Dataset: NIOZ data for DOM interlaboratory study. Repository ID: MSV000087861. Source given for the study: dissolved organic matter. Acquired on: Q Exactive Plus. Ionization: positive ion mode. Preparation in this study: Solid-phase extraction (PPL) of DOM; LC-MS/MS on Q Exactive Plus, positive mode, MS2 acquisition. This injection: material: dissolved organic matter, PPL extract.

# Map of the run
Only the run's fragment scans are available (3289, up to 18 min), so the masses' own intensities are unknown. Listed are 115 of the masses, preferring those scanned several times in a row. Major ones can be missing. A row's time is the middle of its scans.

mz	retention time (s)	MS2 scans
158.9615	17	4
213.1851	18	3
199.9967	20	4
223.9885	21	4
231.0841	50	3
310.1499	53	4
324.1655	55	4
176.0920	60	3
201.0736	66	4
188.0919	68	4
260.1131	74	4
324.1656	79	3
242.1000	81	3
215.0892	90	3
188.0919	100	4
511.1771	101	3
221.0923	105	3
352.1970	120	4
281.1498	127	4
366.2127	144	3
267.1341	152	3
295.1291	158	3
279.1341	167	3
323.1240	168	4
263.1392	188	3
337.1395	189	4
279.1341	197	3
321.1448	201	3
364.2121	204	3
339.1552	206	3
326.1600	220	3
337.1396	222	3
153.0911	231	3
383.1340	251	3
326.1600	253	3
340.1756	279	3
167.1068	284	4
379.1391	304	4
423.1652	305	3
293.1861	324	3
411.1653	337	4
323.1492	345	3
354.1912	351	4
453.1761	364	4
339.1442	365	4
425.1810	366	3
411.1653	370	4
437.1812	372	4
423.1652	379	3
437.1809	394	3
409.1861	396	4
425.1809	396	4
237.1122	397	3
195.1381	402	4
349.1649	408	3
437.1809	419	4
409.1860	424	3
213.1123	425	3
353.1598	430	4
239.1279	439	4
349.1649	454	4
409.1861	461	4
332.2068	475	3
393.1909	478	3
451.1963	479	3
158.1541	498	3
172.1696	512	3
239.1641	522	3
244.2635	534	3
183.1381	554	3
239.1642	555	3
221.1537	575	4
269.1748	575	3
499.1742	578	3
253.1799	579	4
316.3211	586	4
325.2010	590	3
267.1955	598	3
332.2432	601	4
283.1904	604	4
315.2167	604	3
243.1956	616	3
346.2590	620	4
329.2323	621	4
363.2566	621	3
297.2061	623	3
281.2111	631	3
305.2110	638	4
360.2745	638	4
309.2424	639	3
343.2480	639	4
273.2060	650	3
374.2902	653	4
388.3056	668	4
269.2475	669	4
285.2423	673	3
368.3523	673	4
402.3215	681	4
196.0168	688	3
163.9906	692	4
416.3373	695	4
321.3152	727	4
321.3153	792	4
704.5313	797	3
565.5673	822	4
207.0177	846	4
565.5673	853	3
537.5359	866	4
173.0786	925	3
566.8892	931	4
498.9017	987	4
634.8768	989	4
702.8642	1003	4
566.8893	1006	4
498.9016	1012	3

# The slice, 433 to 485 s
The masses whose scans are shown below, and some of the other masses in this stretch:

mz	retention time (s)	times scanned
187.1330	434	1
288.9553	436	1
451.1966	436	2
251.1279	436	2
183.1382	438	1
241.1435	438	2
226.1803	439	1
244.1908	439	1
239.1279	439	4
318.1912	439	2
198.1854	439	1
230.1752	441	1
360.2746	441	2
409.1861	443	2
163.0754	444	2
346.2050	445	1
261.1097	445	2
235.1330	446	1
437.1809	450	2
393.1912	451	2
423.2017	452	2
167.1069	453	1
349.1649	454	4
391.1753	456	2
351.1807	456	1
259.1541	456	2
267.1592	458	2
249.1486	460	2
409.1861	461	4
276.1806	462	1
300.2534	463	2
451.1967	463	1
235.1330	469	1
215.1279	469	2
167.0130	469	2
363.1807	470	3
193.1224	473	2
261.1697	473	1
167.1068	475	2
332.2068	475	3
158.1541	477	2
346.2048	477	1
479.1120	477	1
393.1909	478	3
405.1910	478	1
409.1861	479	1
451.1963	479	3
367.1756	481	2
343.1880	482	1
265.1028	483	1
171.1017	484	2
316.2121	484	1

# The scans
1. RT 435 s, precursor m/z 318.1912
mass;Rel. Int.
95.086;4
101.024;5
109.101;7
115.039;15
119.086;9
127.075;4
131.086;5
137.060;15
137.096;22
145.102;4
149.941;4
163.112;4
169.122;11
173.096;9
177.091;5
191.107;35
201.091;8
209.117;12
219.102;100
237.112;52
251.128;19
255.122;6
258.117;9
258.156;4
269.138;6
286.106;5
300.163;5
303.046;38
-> Likely formula C15H24O6 ([M+NH4]+, ion C15H28NO6+). (p = 0.97).
Peak formulas, by exact mass: 101.024 C4H5O3+; 109.101 C8H13+; 115.039 C5H7O3+; 119.086 C9H11+; 127.075 C7H11O2+ loss of C8H17NO4; 131.086 C10H11+; 137.060 C8H9O2+; 137.096 C9H13O+ loss of C6H15NO5; 145.102 C11H13+; 163.112 C11H15O+; 169.122 C10H17O2+ loss of C5H11NO4; 173.096 C12H13O+; 191.107 C12H15O2+; 201.091 C13H13O2+; 209.117 C12H17O3+; 219.102 C13H15O3+; 237.112 C13H17O4+; 251.128 C14H19O4+

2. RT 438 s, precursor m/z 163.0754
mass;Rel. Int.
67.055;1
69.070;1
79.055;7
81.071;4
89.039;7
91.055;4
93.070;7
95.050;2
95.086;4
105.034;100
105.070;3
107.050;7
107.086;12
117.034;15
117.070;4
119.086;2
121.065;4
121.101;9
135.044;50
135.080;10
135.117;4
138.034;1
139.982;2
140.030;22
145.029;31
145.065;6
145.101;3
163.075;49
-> Likely formula C10H10O2 ([M+H]+, ion C10H11O2+). (p = 0.85).
Chance of each structure for C10H10O2 [M+H]+: Allyl benzoate, C=CCOC(=O)c1ccccc1, p=30%; cyclopropyl benzoate, O=C(OC1CC1)c1ccccc1, p=5%; Benzoylacetone, CC(=O)CC(=O)c1ccccc1, p=4%; none of these, p=61%
Peak formulas, by exact mass: 79.055 C6H7+ loss of C4H4O2; 89.039 C7H5+ loss of C3H6O2; 93.070 C7H9+ loss of C3H2O2; 105.034 C7H5O+ loss of C3H6O; 107.050 C7H7O+ loss of C3H4O; 107.086 C8H11+ loss of C2O2; 117.034 C8H5O+ loss of C2H6O; 117.070 C9H9+ loss of CH2O2; 135.044 C8H7O2+ loss of C2H4; 135.080 C9H11O+ loss of CO; 145.065 C10H9O+ loss of H2O; 163.075 C10H11O2+ precursor

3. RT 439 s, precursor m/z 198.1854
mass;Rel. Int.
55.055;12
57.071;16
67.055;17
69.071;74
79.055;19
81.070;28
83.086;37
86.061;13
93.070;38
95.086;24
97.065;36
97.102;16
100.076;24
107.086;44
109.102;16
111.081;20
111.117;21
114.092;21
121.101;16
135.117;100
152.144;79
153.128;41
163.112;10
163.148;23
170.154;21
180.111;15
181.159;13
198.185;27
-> The ion is C12H24NO+. (p = 1.00).
Peak formulas, by exact mass: 55.055 C4H7+ loss of C8H17NO; 57.071 C4H9+ loss of C8H15NO; 67.055 C5H7+ loss of C7H17NO; 69.071 C5H9+ loss of C7H15NO; 79.055 C6H7+; 81.070 C6H9+ loss of C6H15NO; 83.086 C6H11+ loss of C6H13NO; 86.061 C4H8NO+ loss of C8H16; 93.070 C7H9+; 95.086 C7H11+ loss of C5H13NO; 97.065 C6H9O+ loss of C6H15N; 97.102 C7H13+ loss of C5H11NO; 100.076 C5H10NO+ loss of C7H14; 107.086 C8H11+; 109.102 C8H13+ loss of C4H11NO; 111.081 C7H11O+ loss of C5H13N; 111.117 C8H15+ loss of C4H9NO; 114.092 C6H12NO+ loss of C6H12; 121.101 C9H13+; 135.117 C10H15+; 152.144 C10H18N+ loss of C2H6O; 153.128 C10H17O+ loss of C2H7N; 163.148 C12H19+ loss of H2O + NH3; 170.154 C10H20NO+ loss of C2H4; 181.159 C12H21O+ loss of NH3; 198.185 C12H24NO+ precursor

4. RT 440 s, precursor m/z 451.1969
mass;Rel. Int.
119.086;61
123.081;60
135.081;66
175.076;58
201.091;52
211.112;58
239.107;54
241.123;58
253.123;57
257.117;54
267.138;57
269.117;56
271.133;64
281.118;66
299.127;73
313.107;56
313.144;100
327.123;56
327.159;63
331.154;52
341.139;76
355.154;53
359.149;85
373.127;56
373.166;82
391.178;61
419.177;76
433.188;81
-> Best ion formula, uncertain: C23H31O9+. (p = 0.83).
Peak formulas, by exact mass: 119.086 C9H11+; 123.081 C8H11O+; 135.081 C9H11O+; 175.076 C11H11O2+; 201.091 C13H13O2+; 211.112 C15H15O+; 239.107 C16H15O2+; 241.123 C16H17O2+; 253.123 C17H17O2+ loss of C6H14O7; 269.117 C17H17O3+ loss of C6H14O6; 271.133 C17H19O3+ loss of C6H12O6; 313.144 C19H21O4+ loss of C4H10O5; 327.159 C20H23O4+ loss of C3H8O5; 331.154 C19H23O5+ loss of C4H8O4; 341.139 C20H21O5+; 355.154 C21H23O5+; 373.166 C21H25O6+ loss of C2H6O3; 433.188 C23H29O8+ loss of H2O

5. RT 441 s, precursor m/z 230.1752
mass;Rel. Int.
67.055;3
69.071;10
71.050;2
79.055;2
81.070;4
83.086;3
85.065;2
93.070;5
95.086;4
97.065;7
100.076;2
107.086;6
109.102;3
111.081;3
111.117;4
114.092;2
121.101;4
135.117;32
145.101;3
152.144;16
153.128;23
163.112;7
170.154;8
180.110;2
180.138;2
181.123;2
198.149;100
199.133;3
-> Likely formula C12H23NO3 ([M+H]+, ion C12H24NO3+). (p = 1.00). Class: Fatty Acyls.
Peak formulas, by exact mass: 69.071 C5H9+ loss of C7H15NO3; 81.070 C6H9+ loss of C6H15NO3; 93.070 C7H9+; 95.086 C7H11+ loss of C5H13NO3; 97.065 C6H9O+ loss of C6H15NO2; 107.086 C8H11+; 135.117 C10H15+; 152.144 C10H18N+ loss of C2H6O3; 153.128 C10H17O+ loss of C2H7NO2; 163.112 C11H15O+; 170.154 C10H20NO+ loss of C2H4O2; 198.149 C11H20NO2+ loss of CH4O

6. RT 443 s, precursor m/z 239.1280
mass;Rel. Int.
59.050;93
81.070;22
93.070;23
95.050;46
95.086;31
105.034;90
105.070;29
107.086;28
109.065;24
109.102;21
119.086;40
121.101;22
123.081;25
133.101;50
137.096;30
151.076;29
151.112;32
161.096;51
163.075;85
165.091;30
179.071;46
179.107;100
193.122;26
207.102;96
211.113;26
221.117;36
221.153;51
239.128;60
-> Likely formula C13H18O4 ([M+H]+, ion C13H19O4+). (p = 0.84).
Peak formulas, by exact mass: 59.050 C3H7O+ loss of C10H12O3; 81.070 C6H9+ loss of C7H10O4; 93.070 C7H9+ loss of C6H10O4; 95.050 C6H7O+ loss of C7H12O3; 95.086 C7H11+ loss of C6H8O4; 105.034 C7H5O+ loss of C6H14O3; 105.070 C8H9+ loss of C5H10O4; 107.086 C8H11+ loss of C5H8O4; 109.065 C7H9O+ loss of C6H10O3; 109.102 C8H13+ loss of C5H6O4; 119.086 C9H11+ loss of C4H8O4; 121.101 C9H13+ loss of C4H6O4; 123.081 C8H11O+ loss of C5H8O3; 133.101 C10H13+ loss of C3H6O4; 137.096 C9H13O+ loss of C4H6O3; 151.076 C9H11O2+ loss of C4H8O2; 151.112 C10H15O+ loss of C3H4O3; 161.096 C11H13O+ loss of C2H6O3; 163.075 C10H11O2+ loss of C3H8O2; 165.091 C10H13O2+ loss of C3H6O2; 179.071 C10H11O3+ loss of C3H8O; 179.107 C11H15O2+ loss of C2H4O2; 193.122 C12H17O2+ loss of CH2O2; 207.102 C12H15O3+ loss of CH4O; 239.128 C13H19O4+ precursor

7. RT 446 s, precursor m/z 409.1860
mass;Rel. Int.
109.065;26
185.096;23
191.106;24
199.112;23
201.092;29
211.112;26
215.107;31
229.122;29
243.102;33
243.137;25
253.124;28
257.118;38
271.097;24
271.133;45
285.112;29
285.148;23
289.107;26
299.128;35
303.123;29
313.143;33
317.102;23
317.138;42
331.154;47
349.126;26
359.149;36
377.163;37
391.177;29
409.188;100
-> Likely formula C21H28O8 ([M+H]+, ion C21H29O8+). (p = 0.95).
Peak formulas, by exact mass: 109.065 C7H9O+; 185.096 C13H13O+; 191.106 C12H15O2+; 199.112 C14H15O+; 201.092 C13H13O2+; 211.112 C15H15O+ loss of C6H14O7; 215.107 C14H15O2+ loss of C7H14O6; 243.102 C15H15O3+ loss of C6H14O5; 257.118 C16H17O3+ loss of C5H12O5; 303.123 C17H19O5+ loss of C4H10O3; 359.149 C20H23O6+; 391.177 C21H27O7+ loss of H2O; 409.188 C21H29O8+ precursor

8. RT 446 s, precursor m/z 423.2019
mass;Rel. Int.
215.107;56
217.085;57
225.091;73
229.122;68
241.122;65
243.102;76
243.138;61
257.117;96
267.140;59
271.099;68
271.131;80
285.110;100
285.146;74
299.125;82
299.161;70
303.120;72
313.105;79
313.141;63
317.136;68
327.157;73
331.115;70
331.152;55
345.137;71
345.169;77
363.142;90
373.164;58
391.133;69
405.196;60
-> The ion is C22H31O8+. This scan alone may not settle the call.

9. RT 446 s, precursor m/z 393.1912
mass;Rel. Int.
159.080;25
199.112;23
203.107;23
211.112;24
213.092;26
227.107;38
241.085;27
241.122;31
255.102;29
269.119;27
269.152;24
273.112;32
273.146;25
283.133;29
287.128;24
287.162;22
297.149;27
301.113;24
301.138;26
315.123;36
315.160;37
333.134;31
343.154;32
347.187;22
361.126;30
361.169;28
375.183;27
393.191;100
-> Likely formula C21H28O7 ([M+H]+, ion C21H29O7+). (p = 0.84).
Peak formulas, by exact mass: 159.080 C11H11O+; 199.112 C14H15O+ loss of C7H14O6; 203.107 C13H15O2+ loss of C8H14O5; 211.112 C15H15O+ loss of C6H14O6; 213.092 C14H13O2+ loss of C7H16O5; 227.107 C15H15O2+ loss of C6H14O5; 241.122 C16H17O2+ loss of C5H12O5; 273.112 C16H17O4+ loss of C5H12O3; 283.133 C18H19O3+; 287.128 C17H19O4+ loss of C4H10O3; 297.149 C19H21O3+; 315.160 C19H23O4+ loss of C2H6O3; 333.134 C18H21O6+ loss of C3H8O; 347.187 C20H27O5+ loss of CH2O2; 393.191 C21H29O7+ precursor

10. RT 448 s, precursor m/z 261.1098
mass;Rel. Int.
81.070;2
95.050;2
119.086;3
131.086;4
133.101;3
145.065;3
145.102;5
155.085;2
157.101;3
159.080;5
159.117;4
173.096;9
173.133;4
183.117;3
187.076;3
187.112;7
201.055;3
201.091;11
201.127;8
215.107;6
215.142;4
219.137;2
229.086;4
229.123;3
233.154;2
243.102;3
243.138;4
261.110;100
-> Best ion formula, uncertain: C13H18NaO4+. (p = 0.60).
Peak formulas, by exact mass: 81.070 C6H9+ loss of C7H9NaO4; 95.050 C6H7O+ loss of C7H11NaO3; 119.086 C9H11+ loss of C4H7NaO4; 131.086 C10H11+ loss of C3H7NaO4; 133.101 C10H13+ loss of C3H5NaO4; 145.065 C10H9O+; 145.102 C11H13+ loss of C2H5NaO4; 155.085 C12H11+; 157.101 C12H13+; 159.080 C11H11O+; 159.117 C12H15+ loss of CH3NaO4; 173.096 C12H13O+; 187.076 C12H11O2+; 187.112 C13H15O+; 201.091 C13H13O2+; 261.110 C13H18NaO4+ precursor

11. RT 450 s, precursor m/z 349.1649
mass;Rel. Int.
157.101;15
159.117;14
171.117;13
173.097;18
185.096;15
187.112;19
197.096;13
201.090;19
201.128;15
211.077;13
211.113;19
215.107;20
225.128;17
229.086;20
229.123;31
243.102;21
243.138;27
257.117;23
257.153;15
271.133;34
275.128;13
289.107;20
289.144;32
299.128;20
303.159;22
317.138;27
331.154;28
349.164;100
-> Likely formula C19H24O6 ([M+H]+, ion C19H25O6+). (p = 0.70).
Peak formulas, by exact mass: 157.101 C12H13+ loss of C7H12O6; 159.117 C12H15+ loss of C7H10O6; 171.117 C13H15+ loss of C6H10O6; 173.097 C12H13O+ loss of C7H12O5; 185.096 C13H13O+ loss of C6H12O5; 187.112 C13H15O+ loss of C6H10O5; 197.096 C14H13O+ loss of C5H12O5; 201.128 C14H17O+ loss of C5H8O5; 211.113 C15H15O+ loss of C4H10O5; 215.107 C14H15O2+ loss of C5H10O4; 225.128 C16H17O+ loss of C3H8O5; 229.086 C14H13O3+ loss of C5H12O3; 229.123 C15H17O2+ loss of C4H8O4; 243.102 C15H15O3+ loss of C4H10O3; 243.138 C16H19O2+ loss of C3H6O4; 275.128 C16H19O4+ loss of C3H6O2; 289.107 C16H17O5+ loss of C3H8O; 289.144 C17H21O4+ loss of C2H4O2; 349.164 C19H25O6+ precursor

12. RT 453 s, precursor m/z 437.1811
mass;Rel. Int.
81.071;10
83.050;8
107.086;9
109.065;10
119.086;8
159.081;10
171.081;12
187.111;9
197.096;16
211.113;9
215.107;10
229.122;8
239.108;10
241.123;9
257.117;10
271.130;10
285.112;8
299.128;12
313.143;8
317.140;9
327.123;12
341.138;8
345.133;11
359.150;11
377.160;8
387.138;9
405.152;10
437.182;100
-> Best ion formula, uncertain: C22H29O9+. (p = 0.83).
Peak formulas, by exact mass: 81.071 C6H9+; 83.050 C5H7O+; 107.086 C8H11+; 109.065 C7H9O+; 119.086 C9H11+; 159.081 C11H11O+; 171.081 C12H11O+; 187.111 C13H15O+; 197.096 C14H13O+; 211.113 C15H15O+; 215.107 C14H15O2+; 229.122 C15H17O2+; 239.108 C16H15O2+ loss of C6H14O7; 241.123 C16H17O2+ loss of C6H12O7; 257.117 C16H17O3+ loss of C6H12O6; 299.128 C18H19O4+ loss of C4H10O5; 317.140 C18H21O5+ loss of C4H8O4; 327.123 C19H19O5+; 359.150 C20H23O6+ loss of C2H6O3; 377.160 C20H25O7+ loss of C2H4O2; 437.182 C22H29O9+ precursor

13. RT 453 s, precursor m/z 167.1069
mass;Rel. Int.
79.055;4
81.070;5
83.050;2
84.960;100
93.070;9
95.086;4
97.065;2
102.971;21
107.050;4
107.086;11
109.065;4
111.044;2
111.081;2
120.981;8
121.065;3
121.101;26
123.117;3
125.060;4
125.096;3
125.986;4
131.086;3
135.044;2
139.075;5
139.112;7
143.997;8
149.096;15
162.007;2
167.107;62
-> The ion is C10H15O2+. Much of the strong signal is not assigned to this ion.

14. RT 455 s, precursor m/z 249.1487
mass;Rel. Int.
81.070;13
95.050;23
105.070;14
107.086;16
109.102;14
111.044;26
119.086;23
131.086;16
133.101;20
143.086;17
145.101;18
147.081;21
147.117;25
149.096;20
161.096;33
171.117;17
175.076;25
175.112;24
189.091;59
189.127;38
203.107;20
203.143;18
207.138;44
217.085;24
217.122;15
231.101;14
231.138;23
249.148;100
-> Precursor loses H2O to 231.138, C2H2O to 207.138, C2H6O to 203.107, C2H4O2 to 189.127. By mass alone: 171.117 C13H15+, 161.096 C11H13O+, 149.096 C10H13O+, 147.117 C11H15+, 147.081 C10H11O+, 145.101 C11H13+, 143.086 C11H11+, 133.101 C10H13+, 131.086 C10H11+, 119.086 C9H11+, 111.044 C6H7O2+, 109.102 C8H13+, 107.086 C8H11+, 105.070 C8H9+, 95.050 C6H7O+, 81.070 C6H9+. Formula: undetermined. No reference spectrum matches.

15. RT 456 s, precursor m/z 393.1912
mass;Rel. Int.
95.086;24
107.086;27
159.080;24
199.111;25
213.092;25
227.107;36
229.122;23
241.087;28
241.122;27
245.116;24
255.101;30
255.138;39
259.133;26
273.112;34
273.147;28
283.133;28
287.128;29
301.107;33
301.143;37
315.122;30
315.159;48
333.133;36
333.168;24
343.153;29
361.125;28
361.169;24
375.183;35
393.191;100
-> Likely formula C21H28O7 ([M+H]+, ion C21H29O7+). (p = 0.86).
Peak formulas, by exact mass: 95.086 C7H11+; 107.086 C8H11+; 159.080 C11H11O+; 213.092 C14H13O2+ loss of C7H16O5; 227.107 C15H15O2+ loss of C6H14O5; 229.122 C15H17O2+ loss of C6H12O5; 241.122 C16H17O2+ loss of C5H12O5; 255.138 C17H19O2+ loss of C4H10O5; 273.112 C16H17O4+ loss of C5H12O3; 283.133 C18H19O3+; 287.128 C17H19O4+ loss of C4H10O3; 333.133 C18H21O6+ loss of C3H8O; 393.191 C21H29O7+ precursor

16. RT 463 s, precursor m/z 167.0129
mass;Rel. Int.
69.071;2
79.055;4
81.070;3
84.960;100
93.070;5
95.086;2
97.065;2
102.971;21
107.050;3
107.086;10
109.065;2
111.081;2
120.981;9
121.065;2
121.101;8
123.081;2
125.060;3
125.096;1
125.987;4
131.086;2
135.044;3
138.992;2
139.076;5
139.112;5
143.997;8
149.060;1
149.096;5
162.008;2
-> Reads as inorganic or metal-containing ion. (p = 0.80)

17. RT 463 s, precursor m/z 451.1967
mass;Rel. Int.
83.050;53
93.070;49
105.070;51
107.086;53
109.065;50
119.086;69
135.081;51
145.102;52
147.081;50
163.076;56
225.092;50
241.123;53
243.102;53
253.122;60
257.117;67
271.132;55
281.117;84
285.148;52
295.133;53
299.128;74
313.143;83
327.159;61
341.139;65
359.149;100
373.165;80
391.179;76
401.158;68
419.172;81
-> Best ion formula, uncertain: C23H31O9+. (p = 0.60).
Peak formulas, by exact mass: 83.050 C5H7O+; 93.070 C7H9+; 105.070 C8H9+; 107.086 C8H11+; 109.065 C7H9O+; 119.086 C9H11+; 135.081 C9H11O+; 145.102 C11H13+; 147.081 C10H11O+; 163.076 C10H11O2+; 225.092 C15H13O2+; 241.123 C16H17O2+; 243.102 C15H15O3+; 253.122 C17H17O2+ loss of C6H14O7; 299.128 C18H19O4+ loss of C5H12O5; 327.159 C20H23O4+ loss of C3H8O5; 341.139 C20H21O5+; 359.149 C20H23O6+ loss of C3H8O3; 373.165 C21H25O6+ loss of C2H6O3; 419.172 C22H27O8+ loss of CH4O

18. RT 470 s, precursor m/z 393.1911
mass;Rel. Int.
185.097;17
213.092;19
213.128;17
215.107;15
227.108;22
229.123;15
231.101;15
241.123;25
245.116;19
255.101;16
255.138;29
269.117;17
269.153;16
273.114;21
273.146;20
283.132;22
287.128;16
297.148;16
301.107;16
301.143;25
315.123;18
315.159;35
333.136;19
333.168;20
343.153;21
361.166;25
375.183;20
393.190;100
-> Likely formula C21H28O7 ([M+H]+, ion C21H29O7+). (p = 0.87).
Peak formulas, by exact mass: 185.097 C13H13O+; 213.092 C14H13O2+ loss of C7H16O5; 213.128 C15H17O+ loss of C6H12O6; 215.107 C14H15O2+ loss of C7H14O5; 227.108 C15H15O2+ loss of C6H14O5; 229.123 C15H17O2+ loss of C6H12O5; 241.123 C16H17O2+ loss of C5H12O5; 255.138 C17H19O2+ loss of C4H10O5; 273.114 C16H17O4+ loss of C5H12O3; 315.123 C18H19O5+; 361.166 C20H25O6+ loss of CH4O; 393.190 C21H29O7+ precursor

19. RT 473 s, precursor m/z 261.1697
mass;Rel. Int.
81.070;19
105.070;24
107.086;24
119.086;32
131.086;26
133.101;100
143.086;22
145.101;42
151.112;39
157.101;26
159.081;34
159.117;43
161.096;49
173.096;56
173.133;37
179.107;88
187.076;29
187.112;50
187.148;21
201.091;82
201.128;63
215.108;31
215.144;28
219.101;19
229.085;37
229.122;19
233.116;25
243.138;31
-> Best ion formula, uncertain: C13H25O5+. This spectrum alone may not be enough to confirm it. (p = 0.77).
Peak formulas, by exact mass: 81.070 C6H9+ loss of C7H16O5; 105.070 C8H9+; 107.086 C8H11+; 119.086 C9H11+; 131.086 C10H11+; 133.101 C10H13+; 143.086 C11H11+; 145.101 C11H13+; 151.112 C10H15O+; 157.101 C12H13+; 159.081 C11H11O+; 159.117 C12H15+; 161.096 C11H13O+; 173.096 C12H13O+; 179.107 C11H15O2+

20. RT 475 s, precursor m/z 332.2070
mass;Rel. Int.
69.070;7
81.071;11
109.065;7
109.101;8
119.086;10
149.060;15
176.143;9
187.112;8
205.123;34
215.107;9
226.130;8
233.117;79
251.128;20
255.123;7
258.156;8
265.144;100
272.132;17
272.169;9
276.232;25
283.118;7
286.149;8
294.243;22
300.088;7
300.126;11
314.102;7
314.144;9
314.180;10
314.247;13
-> Likely formula C16H26O6 ([M+NH4]+, ion C16H30NO6+). (p = 0.90).
Peak formulas, by exact mass: 69.070 C5H9+; 81.071 C6H9+; 109.065 C7H9O+; 109.101 C8H13+; 119.086 C9H11+; 149.060 C9H9O2+; 176.143 C12H18N+; 187.112 C13H15O+; 205.123 C13H17O2+; 215.107 C14H15O2+; 226.130 C8H20NO6+ loss of C8H10; 233.117 C14H17O3+; 251.128 C14H19O4+; 255.123 C13H19O5+; 265.144 C15H21O4+

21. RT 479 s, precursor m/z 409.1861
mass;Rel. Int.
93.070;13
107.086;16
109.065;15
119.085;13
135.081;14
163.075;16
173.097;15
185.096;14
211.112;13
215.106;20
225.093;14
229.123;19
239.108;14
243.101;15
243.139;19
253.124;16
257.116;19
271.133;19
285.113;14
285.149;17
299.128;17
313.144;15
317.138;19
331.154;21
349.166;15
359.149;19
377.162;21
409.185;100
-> Best ion formula, uncertain: C21H29O8+. (p = 0.84).
Peak formulas, by exact mass: 93.070 C7H9+; 107.086 C8H11+; 109.065 C7H9O+; 119.085 C9H11+; 135.081 C9H11O+; 163.075 C10H11O2+; 173.097 C12H13O+; 185.096 C13H13O+; 211.112 C15H15O+ loss of C6H14O7; 215.106 C14H15O2+ loss of C7H14O6; 229.123 C15H17O2+ loss of C6H12O6; 243.139 C16H19O2+ loss of C5H10O6; 271.133 C17H19O3+ loss of C4H10O5; 285.149 C18H21O3+ loss of C3H8O5; 313.144 C19H21O4+; 331.154 C19H23O5+ loss of C2H6O3; 349.166 C19H25O6+ loss of C2H4O2; 359.149 C20H23O6+; 377.162 C20H25O7+ loss of CH4O; 409.185 C21H29O8+ precursor

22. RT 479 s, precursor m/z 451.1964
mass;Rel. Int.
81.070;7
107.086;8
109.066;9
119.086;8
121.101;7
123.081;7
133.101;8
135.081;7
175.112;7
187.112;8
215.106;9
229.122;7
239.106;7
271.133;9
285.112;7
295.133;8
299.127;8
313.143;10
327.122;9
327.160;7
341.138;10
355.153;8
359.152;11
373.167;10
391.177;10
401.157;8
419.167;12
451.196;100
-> The ion is C23H31O9+. (p = 0.99).
Peak formulas, by exact mass: 81.070 C6H9+; 107.086 C8H11+; 109.066 C7H9O+; 119.086 C9H11+; 121.101 C9H13+; 123.081 C8H11O+; 133.101 C10H13+; 135.081 C9H11O+; 175.112 C12H15O+; 187.112 C13H15O+; 229.122 C15H17O2+; 271.133 C17H19O3+ loss of C6H12O6; 327.160 C20H23O4+ loss of C3H8O5; 391.177 C21H27O7+ loss of C2H4O2; 451.196 C23H31O9+ precursor

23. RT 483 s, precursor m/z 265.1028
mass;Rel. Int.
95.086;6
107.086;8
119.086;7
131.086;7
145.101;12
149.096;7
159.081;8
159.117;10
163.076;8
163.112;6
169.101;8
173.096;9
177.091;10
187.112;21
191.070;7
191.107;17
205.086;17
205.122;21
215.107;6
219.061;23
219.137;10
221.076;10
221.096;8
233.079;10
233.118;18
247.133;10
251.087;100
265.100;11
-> Precursor loses C2H6O to 219.061. By mass alone: 169.101 C13H13+, 159.117 C12H15+, 149.096 C10H13O+, 131.086 C10H11+, 107.086 C8H11+, 95.086 C7H11+. Formula: undetermined. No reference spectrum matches.

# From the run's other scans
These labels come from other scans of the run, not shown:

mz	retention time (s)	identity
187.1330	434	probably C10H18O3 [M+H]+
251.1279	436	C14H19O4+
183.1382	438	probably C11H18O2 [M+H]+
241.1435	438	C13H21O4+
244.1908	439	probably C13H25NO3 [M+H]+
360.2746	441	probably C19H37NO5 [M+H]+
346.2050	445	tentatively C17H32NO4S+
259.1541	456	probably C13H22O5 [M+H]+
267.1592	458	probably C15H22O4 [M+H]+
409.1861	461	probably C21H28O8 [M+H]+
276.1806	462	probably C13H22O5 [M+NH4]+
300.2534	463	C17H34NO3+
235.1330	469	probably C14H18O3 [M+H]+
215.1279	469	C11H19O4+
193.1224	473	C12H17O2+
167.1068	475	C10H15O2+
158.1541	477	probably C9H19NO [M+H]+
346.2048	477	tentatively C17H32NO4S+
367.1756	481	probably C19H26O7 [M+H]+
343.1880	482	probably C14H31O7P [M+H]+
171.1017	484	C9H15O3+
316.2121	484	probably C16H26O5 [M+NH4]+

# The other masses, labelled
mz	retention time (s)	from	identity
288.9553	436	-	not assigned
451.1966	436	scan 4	tentatively C23H31O9+
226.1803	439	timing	probably [M+H-H2O]+ of the molecule that gives 244.1908 (C13H25NO3)
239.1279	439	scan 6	probably C13H18O4 [M+H]+
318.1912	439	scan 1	probably C15H24O6 [M+NH4]+
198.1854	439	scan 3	C12H24NO+
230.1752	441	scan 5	probably C12H23NO3 [M+H]+
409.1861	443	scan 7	probably C21H28O8 [M+H]+
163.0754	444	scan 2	probably C10H10O2 [M+H]+
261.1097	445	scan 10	tentatively C13H18NaO4+
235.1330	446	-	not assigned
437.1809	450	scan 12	tentatively C22H29O9+
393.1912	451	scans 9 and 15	probably C21H28O7 [M+H]+
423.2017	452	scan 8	probably C22H31O8+
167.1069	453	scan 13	probably C10H15O2+ (the spectrum may be mixed)
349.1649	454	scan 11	probably C19H24O6 [M+H]+
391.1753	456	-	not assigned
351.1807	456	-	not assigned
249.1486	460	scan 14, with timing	probably [M+H-H2O]+ of the molecule that gives 267.1592 (C15H22O4)
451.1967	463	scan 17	tentatively C23H31O9+
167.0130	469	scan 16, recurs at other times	probably an inorganic or metal-containing ion (perhaps background, or a peak's tail)
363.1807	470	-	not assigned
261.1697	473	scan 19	tentatively C13H25O5+
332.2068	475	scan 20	probably C16H26O6 [M+NH4]+
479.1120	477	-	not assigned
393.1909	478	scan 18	probably C21H28O7 [M+H]+
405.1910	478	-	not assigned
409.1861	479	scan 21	tentatively C21H29O8+
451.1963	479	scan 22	C23H31O9+
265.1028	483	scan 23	not assigned

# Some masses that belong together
- At 439 s, 2 masses probably come from one molecule, C13H25NO3: 244.1908 [M+H]+ and 226.1803 [M+H-H2O]+.
- At 458 s, 2 masses probably come from one molecule, C15H22O4: 267.1592 [M+H]+ and 249.1486 [M+H-H2O]+.